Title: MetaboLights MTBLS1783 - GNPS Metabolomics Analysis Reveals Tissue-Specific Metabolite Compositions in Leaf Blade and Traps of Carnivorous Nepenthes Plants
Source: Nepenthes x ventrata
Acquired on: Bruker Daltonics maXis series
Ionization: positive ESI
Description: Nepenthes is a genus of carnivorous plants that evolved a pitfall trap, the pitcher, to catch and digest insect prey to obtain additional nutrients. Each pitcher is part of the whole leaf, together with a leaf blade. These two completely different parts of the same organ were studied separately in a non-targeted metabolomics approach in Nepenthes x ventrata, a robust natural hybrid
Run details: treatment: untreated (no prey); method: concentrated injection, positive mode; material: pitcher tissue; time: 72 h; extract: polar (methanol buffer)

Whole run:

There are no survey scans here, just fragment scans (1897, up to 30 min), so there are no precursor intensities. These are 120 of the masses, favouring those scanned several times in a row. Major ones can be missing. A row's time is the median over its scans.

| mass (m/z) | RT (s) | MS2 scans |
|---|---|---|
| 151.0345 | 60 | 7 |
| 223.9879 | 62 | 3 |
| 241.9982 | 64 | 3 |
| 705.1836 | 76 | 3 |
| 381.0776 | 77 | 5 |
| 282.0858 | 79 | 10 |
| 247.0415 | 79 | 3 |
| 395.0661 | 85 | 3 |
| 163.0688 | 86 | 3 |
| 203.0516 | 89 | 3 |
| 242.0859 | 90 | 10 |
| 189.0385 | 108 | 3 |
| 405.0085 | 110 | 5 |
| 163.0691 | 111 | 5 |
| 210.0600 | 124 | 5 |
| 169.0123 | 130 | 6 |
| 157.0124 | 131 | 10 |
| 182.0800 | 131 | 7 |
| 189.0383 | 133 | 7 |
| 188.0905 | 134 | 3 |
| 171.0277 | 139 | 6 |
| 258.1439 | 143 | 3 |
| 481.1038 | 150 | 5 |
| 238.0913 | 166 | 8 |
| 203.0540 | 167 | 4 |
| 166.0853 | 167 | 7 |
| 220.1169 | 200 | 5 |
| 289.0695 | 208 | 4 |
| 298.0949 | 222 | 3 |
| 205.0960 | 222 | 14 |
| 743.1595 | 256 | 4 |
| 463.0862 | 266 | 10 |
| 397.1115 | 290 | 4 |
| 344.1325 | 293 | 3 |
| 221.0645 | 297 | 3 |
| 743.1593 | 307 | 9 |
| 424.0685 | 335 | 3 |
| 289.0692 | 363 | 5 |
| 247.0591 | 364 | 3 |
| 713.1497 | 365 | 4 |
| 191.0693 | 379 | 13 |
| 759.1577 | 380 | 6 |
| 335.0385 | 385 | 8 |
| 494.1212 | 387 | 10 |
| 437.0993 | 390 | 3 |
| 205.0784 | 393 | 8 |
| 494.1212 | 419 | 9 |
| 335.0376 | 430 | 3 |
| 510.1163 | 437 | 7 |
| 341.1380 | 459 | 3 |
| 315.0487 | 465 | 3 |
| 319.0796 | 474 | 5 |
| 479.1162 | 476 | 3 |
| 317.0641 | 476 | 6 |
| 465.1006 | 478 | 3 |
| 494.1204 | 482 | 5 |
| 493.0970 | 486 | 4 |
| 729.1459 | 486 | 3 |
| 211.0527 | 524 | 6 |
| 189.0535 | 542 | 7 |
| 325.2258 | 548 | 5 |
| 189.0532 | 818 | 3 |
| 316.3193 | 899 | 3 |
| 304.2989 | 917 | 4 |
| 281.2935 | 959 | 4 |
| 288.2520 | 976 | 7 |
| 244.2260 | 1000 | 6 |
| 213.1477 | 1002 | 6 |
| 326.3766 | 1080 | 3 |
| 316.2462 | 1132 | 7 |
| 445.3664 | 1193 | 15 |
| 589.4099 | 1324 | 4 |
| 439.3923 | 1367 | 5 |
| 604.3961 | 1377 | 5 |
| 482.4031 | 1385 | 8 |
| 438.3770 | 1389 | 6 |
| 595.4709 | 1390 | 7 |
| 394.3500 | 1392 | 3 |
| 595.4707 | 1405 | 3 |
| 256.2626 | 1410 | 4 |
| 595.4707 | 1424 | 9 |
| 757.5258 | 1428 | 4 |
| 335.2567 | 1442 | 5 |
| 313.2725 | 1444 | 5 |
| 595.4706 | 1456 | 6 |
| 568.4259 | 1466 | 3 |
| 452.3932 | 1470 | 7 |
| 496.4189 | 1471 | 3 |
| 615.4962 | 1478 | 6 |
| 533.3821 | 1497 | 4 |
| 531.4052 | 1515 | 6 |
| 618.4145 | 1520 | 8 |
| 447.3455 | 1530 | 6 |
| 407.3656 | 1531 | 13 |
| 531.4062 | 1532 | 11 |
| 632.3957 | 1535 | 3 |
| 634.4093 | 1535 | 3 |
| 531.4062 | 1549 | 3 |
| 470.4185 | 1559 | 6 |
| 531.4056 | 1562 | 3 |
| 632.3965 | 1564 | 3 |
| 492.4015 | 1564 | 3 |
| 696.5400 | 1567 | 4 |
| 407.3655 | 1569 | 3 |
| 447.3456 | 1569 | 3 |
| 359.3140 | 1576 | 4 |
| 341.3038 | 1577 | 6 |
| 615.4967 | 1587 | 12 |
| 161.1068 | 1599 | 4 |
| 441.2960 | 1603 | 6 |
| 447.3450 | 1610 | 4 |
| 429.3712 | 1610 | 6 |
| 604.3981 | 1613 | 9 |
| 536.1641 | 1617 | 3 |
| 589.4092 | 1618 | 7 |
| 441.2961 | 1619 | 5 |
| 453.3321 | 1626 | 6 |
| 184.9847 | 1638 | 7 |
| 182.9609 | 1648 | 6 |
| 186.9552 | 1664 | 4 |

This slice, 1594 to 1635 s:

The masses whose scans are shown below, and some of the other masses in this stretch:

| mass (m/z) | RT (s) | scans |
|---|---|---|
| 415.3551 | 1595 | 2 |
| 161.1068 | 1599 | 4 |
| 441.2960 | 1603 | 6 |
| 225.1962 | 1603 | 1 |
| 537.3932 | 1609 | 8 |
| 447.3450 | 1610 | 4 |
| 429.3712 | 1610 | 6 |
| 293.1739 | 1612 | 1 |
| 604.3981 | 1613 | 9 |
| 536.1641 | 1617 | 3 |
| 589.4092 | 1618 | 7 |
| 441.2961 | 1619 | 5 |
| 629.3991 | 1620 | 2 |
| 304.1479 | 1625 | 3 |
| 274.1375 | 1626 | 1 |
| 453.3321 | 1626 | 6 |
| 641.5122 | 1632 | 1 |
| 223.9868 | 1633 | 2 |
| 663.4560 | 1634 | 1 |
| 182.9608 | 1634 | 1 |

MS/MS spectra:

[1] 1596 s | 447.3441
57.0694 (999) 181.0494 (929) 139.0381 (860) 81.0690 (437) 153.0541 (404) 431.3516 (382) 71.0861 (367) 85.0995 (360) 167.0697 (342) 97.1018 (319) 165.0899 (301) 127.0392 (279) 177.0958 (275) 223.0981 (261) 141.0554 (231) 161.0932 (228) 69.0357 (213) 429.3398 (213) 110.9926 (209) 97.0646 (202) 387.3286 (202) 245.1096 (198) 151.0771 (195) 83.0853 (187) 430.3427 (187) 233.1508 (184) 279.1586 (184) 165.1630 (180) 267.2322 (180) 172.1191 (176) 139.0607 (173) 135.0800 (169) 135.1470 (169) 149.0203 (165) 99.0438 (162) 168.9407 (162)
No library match. Tentative formulas, best first: C28H47O4+, score 0.80. Assuming C28H47O4+: assigned product ions: 279.1586 C16H23O4+, 267.2322 C17H31O2+, 181.0494 C9H9O4+, 167.0697 C9H11O3+, 165.1630 C12H21+, 165.0899 C10H13O2+, 153.0541 C8H9O3+, 141.0554 C7H9O3+, 139.0381 C7H7O3+, 135.0800 C9H11O+, 127.0392 C6H7O3+, 99.0438 C5H7O2+, 97.1018 C7H13+, 97.0646 C6H9O+, 83.0853 C6H11+, 81.0690 C6H9+, 71.0861 C5H11+, 57.0694 C4H9+.

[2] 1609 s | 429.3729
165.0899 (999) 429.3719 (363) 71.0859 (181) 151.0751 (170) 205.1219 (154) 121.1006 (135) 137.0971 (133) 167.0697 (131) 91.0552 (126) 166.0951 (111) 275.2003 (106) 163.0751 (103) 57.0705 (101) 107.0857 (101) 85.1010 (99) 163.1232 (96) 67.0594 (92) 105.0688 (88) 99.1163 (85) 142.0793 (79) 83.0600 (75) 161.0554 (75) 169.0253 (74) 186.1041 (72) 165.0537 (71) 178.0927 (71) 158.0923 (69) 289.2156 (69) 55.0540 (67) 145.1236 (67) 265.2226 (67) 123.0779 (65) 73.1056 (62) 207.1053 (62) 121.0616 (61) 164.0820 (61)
Composition C29H49O2+; not identified further. This scan alone may not settle the call.
Peak assignments:
- m/z 55.0540 C4H7+
- m/z 57.0705 C4H9+
- m/z 71.0859 C5H11+
- m/z 85.1010 C6H13+
- m/z 99.1163 C7H15+
- m/z 105.0688 C8H9+
- m/z 107.0857 C8H11+
- m/z 121.1006 C9H13+
- m/z 151.0751 C9H11O2+
- m/z 163.0751 C10H11O2+
- m/z 165.0899 C10H13O2+
- m/z 205.1219 C13H17O2+
- m/z 275.2003 C18H27O2+ (loss of C11H22)
- m/z 289.2156 C19H29O2+ (loss of C10H20)
- m/z 429.3719 precursor

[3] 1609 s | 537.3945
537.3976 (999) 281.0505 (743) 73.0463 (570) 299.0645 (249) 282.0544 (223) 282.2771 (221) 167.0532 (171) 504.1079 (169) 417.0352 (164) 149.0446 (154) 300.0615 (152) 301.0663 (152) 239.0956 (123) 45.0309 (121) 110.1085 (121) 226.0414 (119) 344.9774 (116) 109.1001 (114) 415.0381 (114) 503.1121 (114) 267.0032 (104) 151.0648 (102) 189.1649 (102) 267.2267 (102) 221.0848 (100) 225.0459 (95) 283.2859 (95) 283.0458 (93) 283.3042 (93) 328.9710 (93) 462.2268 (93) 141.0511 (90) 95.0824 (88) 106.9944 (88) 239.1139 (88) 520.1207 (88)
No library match. Formula: undetermined.

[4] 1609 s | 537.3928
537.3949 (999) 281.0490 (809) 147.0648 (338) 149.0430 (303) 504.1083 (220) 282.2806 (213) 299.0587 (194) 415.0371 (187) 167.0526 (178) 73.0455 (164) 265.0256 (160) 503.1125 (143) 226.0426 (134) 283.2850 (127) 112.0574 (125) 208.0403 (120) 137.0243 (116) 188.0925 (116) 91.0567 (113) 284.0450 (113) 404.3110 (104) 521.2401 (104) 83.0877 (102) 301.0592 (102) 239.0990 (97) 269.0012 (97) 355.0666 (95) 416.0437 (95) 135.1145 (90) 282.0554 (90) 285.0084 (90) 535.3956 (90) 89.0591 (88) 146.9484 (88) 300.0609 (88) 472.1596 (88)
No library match. Formula: undetermined. Small ions: 89.0591 C4H9O2+.

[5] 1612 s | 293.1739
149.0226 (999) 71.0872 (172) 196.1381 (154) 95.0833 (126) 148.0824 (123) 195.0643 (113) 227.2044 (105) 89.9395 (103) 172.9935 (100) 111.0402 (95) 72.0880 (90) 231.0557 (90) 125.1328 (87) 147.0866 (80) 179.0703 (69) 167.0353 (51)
Likely formula C17H24O4 ([M+H]+, ion C17H25O4+). Likely class: Benzene and substituted derivatives.
Peak assignments:
- m/z 125.1328 C9H17+ (loss of C8H8O4)
- m/z 149.0226 C8H5O3+ (loss of C9H20O)
- m/z 179.0703 C10H11O3+ (loss of C7H14O)
- m/z 195.0643 C10H11O4+ (loss of C7H14)
Structure candidates for C17H24O4 [M+H]+, most likely first:
- monoisononyl phthalate, CC(C)CCCCCCOC(=O)c1ccccc1C(=O)O: 16%
- 2-(4-methyloctoxycarbonyl)benzoic acid, CCCCC(C)CCCOC(=O)c1ccccc1C(=O)O: 8%
- 2-nonoxycarbonylbenzoic acid, CCCCCCCCCOC(=O)c1ccccc1C(=O)O: 5%
- other: 71%

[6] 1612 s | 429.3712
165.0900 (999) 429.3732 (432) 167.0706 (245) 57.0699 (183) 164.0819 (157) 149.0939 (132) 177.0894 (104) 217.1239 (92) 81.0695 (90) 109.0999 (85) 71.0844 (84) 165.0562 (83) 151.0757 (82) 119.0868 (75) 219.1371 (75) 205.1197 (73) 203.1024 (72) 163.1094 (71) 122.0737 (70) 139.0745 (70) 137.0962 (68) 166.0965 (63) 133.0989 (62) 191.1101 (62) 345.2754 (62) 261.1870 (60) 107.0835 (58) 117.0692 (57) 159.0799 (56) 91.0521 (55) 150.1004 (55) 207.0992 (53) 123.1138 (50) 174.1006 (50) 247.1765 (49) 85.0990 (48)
Likely formula C29H48O2 ([M+H]+, ion C29H49O2+). Likely class: Prenol lipids.
Peak assignments:
- m/z 57.0699 C4H9+
- m/z 71.0844 C5H11+
- m/z 81.0695 C6H9+
- m/z 117.0692 C9H9+
- m/z 137.0962 C9H13O+
- m/z 139.0745 C8H11O2+
- m/z 151.0757 C9H11O2+
- m/z 159.0799 C11H11O+
- m/z 164.0819 C10H12O2+•
- m/z 165.0900 C10H13O2+
- m/z 219.1371 C14H19O2+
- m/z 429.3732 precursor
Structure candidates, most likely first:
- CC(=CCCC1(C)CCc2c(C)c(O)c(C)c(C)c2O1)CCCC(C)CCCC(C)C as [M+H]+: 27%
- Cc1c(C)c2c(c(C)c1O)CCC(C)(CCCC(C)CCCC(C)CCCC(C)(C)O)O2 as [M+H-H2O]+: 5%
- other: 68%

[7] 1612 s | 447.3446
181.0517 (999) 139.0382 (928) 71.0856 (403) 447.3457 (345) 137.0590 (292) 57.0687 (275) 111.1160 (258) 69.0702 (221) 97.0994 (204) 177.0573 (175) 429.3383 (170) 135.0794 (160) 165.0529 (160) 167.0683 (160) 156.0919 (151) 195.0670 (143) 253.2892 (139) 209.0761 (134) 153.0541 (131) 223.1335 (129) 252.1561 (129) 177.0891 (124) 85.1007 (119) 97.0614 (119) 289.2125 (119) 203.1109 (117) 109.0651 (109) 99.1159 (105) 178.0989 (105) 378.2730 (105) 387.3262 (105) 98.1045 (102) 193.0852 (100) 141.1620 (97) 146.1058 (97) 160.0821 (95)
Ion formula probably C28H47O4+.
Peak assignments:
- m/z 57.0687 C4H9+
- m/z 69.0702 C5H9+
- m/z 71.0856 C5H11+
- m/z 85.1007 C6H13+
- m/z 99.1159 C7H15+
- m/z 109.0651 C7H9O+
- m/z 111.1160 C8H15+
- m/z 135.0794 C9H11O+
- m/z 137.0590 C8H9O2+
- m/z 139.0382 C7H7O3+
- m/z 153.0541 C8H9O3+
- m/z 178.0989 C11H14O2+•
- m/z 193.0852 C11H13O3+
- m/z 223.1335 C13H19O3+
- m/z 253.2892 C18H37+ (loss of C10H10O4)
- m/z 387.3262 C26H43O2+ (loss of C2H4O2)
- m/z 429.3383 C28H45O3+ (loss of H2O)
- m/z 447.3457 precursor

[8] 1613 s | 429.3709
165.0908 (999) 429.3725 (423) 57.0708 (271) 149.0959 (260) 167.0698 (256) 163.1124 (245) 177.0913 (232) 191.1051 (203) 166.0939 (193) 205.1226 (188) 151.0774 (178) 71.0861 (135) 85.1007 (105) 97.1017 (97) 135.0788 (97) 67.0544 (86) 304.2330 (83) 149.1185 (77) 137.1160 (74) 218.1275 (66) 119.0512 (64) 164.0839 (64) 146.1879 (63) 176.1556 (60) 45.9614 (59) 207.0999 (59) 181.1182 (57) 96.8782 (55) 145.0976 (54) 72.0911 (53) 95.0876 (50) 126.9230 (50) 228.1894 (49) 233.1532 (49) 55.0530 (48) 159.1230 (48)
Ion formula probably C29H49O2+. Likely class: Prenol lipids.
Peak assignments:
- m/z 57.0708 C4H9+
- m/z 67.0544 C5H7+
- m/z 71.0861 C5H11+
- m/z 85.1007 C6H13+
- m/z 97.1017 C7H13+
- m/z 149.0959 C10H13O+
- m/z 163.1124 C11H15O+
- m/z 165.0908 C10H13O2+
- m/z 177.0913 C11H13O2+
- m/z 191.1051 C12H15O2+
- m/z 205.1226 C13H17O2+
- m/z 233.1532 C15H21O2+ (loss of C14H28)
- m/z 429.3725 precursor
Structure candidates, most likely first:
- C=C(C)CCCC(C)CCCC(C)CCCC1(C)CCc2c(C)c(O)c(C)c(C)c2O1 as [M+H]+: 28%
- Tocopherylquinone, CC1=C(C)C(=O)C(CCC(C)(O)CCCC(C)CCCC(C)CCCC(C)C)=C(C)C1=O as [M+H-H2O]+: 3%
- other: 69%

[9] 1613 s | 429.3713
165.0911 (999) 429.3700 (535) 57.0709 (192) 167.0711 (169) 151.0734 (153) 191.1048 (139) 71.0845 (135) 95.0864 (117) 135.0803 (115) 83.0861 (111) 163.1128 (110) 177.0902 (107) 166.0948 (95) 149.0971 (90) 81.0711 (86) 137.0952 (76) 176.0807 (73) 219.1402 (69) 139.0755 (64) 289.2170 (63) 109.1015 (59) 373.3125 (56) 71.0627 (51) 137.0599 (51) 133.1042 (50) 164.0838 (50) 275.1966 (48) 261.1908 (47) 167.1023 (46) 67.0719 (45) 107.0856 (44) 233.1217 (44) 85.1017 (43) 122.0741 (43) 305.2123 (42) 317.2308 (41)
Tentatively CC(C)=CCCC(C)CCCC(C)CCCC1(C)CCc2c(C)c(O)c(C)c(C)c2O1 or a related isomer (C29H48O2, [M+H]+). Likely class: Prenol lipids.
Peak assignments:
- m/z 71.0845 C5H11+
- m/z 83.0861 C6H11+
- m/z 85.1017 C6H13+
- m/z 95.0864 C7H11+
- m/z 107.0856 C8H11+
- m/z 109.1015 C8H13+
- m/z 135.0803 C9H11O+
- m/z 137.0599 C8H9O2+
- m/z 137.0952 C9H13O+
- m/z 139.0755 C8H11O2+
- m/z 165.0911 C10H13O2+
- m/z 177.0902 C11H13O2+
- m/z 289.2170 C19H29O2+ (loss of C10H20)
- m/z 429.3700 precursor

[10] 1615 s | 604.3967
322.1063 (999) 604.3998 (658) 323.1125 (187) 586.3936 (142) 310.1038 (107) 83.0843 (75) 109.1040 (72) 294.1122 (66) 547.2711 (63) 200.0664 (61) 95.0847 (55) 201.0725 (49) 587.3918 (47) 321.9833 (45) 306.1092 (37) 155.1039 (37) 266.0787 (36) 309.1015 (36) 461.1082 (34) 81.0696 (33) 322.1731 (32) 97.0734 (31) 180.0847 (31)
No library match. Formula: undetermined. Small ions: 95.0847 C7H11+, 83.0843 C6H11+.

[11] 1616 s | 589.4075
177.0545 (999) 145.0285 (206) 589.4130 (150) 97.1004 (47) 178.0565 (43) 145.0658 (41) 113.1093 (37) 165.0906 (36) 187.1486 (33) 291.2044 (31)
Ion formula probably C35H57O7+.
Peak assignments:
- m/z 97.1004 C7H13+
- m/z 145.0285 C9H5O2+
- m/z 177.0545 C10H9O3+
- m/z 589.4130 precursor
Structure candidates for C35H56O7 [M+H]+, most likely first:
- COc1cc(C=CC(=O)OCC2COC(=O)CCCCCCCCCCCCCCCCCCCCCO2)ccc1O: 40%
- other: 60%

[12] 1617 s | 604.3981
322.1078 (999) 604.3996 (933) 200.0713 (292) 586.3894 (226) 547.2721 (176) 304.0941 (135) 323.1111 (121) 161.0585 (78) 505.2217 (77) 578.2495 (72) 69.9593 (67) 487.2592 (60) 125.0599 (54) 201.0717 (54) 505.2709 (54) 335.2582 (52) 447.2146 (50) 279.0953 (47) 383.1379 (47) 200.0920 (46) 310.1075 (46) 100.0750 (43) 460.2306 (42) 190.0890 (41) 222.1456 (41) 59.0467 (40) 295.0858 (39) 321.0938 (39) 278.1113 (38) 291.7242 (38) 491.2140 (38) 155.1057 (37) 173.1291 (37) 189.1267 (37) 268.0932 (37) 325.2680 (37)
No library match. Formula: undetermined. Mass differences fit H2O to 586.3894. Small ions: 125.0599 C7H9O2+.

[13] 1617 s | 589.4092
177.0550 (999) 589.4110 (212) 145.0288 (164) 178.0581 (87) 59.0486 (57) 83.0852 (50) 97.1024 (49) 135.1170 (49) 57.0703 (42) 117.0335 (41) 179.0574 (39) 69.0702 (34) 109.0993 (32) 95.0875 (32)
Ion formula probably C35H57O7+.
Peak assignments:
- m/z 57.0703 C4H9+
- m/z 59.0486 C3H7O+
- m/z 83.0852 C6H11+
- m/z 117.0335 C8H5O+
- m/z 135.1170 C10H15+
- m/z 145.0288 C9H5O2+
- m/z 177.0550 C10H9O3+
- m/z 589.4110 precursor
Structure candidates for C35H56O7 [M+H]+, most likely first:
- COc1cc(C=CC(=O)OCC2COC(=O)CCCCCCCCCCCCCCCCCCCCCO2)ccc1O: 40%
- other: 60%

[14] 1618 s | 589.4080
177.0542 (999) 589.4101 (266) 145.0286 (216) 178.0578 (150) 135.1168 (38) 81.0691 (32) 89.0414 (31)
Ion formula probably C35H57O7+.
Peak assignments:
- m/z 145.0286 C9H5O2+
- m/z 177.0542 C10H9O3+
- m/z 589.4101 precursor

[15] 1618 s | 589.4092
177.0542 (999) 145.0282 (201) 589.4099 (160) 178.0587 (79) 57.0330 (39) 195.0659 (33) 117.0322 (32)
Ion formula probably C35H57O7+.
Peak assignments:
- m/z 145.0282 C9H5O2+
- m/z 177.0542 C10H9O3+
- m/z 589.4099 precursor

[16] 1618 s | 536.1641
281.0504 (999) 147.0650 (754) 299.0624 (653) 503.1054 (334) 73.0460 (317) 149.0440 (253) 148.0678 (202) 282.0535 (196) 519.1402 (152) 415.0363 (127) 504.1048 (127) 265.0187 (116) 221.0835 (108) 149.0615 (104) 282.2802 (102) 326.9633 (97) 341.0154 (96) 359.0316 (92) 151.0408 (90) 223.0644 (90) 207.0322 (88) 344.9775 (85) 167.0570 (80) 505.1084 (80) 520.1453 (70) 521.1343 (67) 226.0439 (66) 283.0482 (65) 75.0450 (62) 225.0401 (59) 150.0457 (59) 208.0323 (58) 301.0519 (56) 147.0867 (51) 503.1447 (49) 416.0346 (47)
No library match. Formula: undetermined. Mass differences fit NH3 to 519.1402. Small ions: 75.0450 C3H7O2+.

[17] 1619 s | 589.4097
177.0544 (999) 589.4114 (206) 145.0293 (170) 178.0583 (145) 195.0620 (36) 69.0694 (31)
Ion formula probably C35H57O7+. This scan alone may not settle the call.
Peak assignments:
- m/z 145.0293 C9H5O2+
- m/z 177.0544 C10H9O3+
- m/z 589.4114 precursor
Structure candidates for C35H56O7 [M+H]+, most likely first:
- COc1cc(C=CC(=O)OCC2COC(=O)CCCCCCCCCCCCCCCCCCCCCO2)ccc1O: 35%
- other: 65%

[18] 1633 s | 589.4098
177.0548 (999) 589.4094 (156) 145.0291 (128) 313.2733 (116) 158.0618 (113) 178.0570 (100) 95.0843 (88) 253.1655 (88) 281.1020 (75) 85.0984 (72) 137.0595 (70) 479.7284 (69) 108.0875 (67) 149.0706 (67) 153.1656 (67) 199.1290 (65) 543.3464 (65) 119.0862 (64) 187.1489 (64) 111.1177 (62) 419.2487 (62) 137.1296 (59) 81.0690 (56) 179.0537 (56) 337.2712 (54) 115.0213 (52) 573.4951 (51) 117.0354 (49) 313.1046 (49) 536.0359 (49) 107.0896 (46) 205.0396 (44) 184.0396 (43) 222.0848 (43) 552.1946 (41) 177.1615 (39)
Ion formula probably C35H57O7+. This scan alone may not settle the call.
Peak assignments:
- m/z 81.0690 C6H9+
- m/z 95.0843 C7H11+
- m/z 111.1177 C8H15+
- m/z 119.0862 C9H11+
- m/z 137.0595 C8H9O2+
- m/z 145.0291 C9H5O2+
- m/z 177.0548 C10H9O3+
- m/z 179.0537 C6H11O6+
- m/z 187.1489 C14H19+
- m/z 253.1655 C11H25O6+
- m/z 281.1020 C14H17O6+
- m/z 313.1046 C18H17O5+
- m/z 313.2733 C19H37O3+
- m/z 337.2712 C21H37O3+
- m/z 589.4094 precursor
Structure candidates for C35H56O7 [M+H]+, most likely first:
- COc1cc(C=CC(=O)OCC2COC(=O)CCCCCCCCCCCCCCCCCCCCCO2)ccc1O: 29%
- other: 71%

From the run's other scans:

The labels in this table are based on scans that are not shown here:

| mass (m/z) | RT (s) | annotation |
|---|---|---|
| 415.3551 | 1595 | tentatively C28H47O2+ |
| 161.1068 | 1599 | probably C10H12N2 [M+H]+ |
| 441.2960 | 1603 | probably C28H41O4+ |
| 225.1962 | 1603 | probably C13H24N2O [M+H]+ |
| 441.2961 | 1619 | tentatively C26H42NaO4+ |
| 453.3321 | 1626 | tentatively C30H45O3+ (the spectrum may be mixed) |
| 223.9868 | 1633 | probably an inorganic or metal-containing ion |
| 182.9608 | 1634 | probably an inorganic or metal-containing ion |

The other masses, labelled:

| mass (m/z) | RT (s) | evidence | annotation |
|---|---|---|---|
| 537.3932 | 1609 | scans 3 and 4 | unknown |
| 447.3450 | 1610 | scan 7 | tentatively C28H47O4+ |
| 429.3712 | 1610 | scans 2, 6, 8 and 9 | tentatively CC(C)=CCCC(C)CCCC(C)CCCC1(C)CCc2c(C)c(O)c(C)c(C)c2O1 or an isomer, C29H48O2 [M+H]+ |
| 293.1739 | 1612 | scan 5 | probably C17H24O4 [M+H]+ |
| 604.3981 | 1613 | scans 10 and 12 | unknown |
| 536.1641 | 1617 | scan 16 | unknown |
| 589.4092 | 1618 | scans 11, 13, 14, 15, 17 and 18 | tentatively C35H57O7+ |
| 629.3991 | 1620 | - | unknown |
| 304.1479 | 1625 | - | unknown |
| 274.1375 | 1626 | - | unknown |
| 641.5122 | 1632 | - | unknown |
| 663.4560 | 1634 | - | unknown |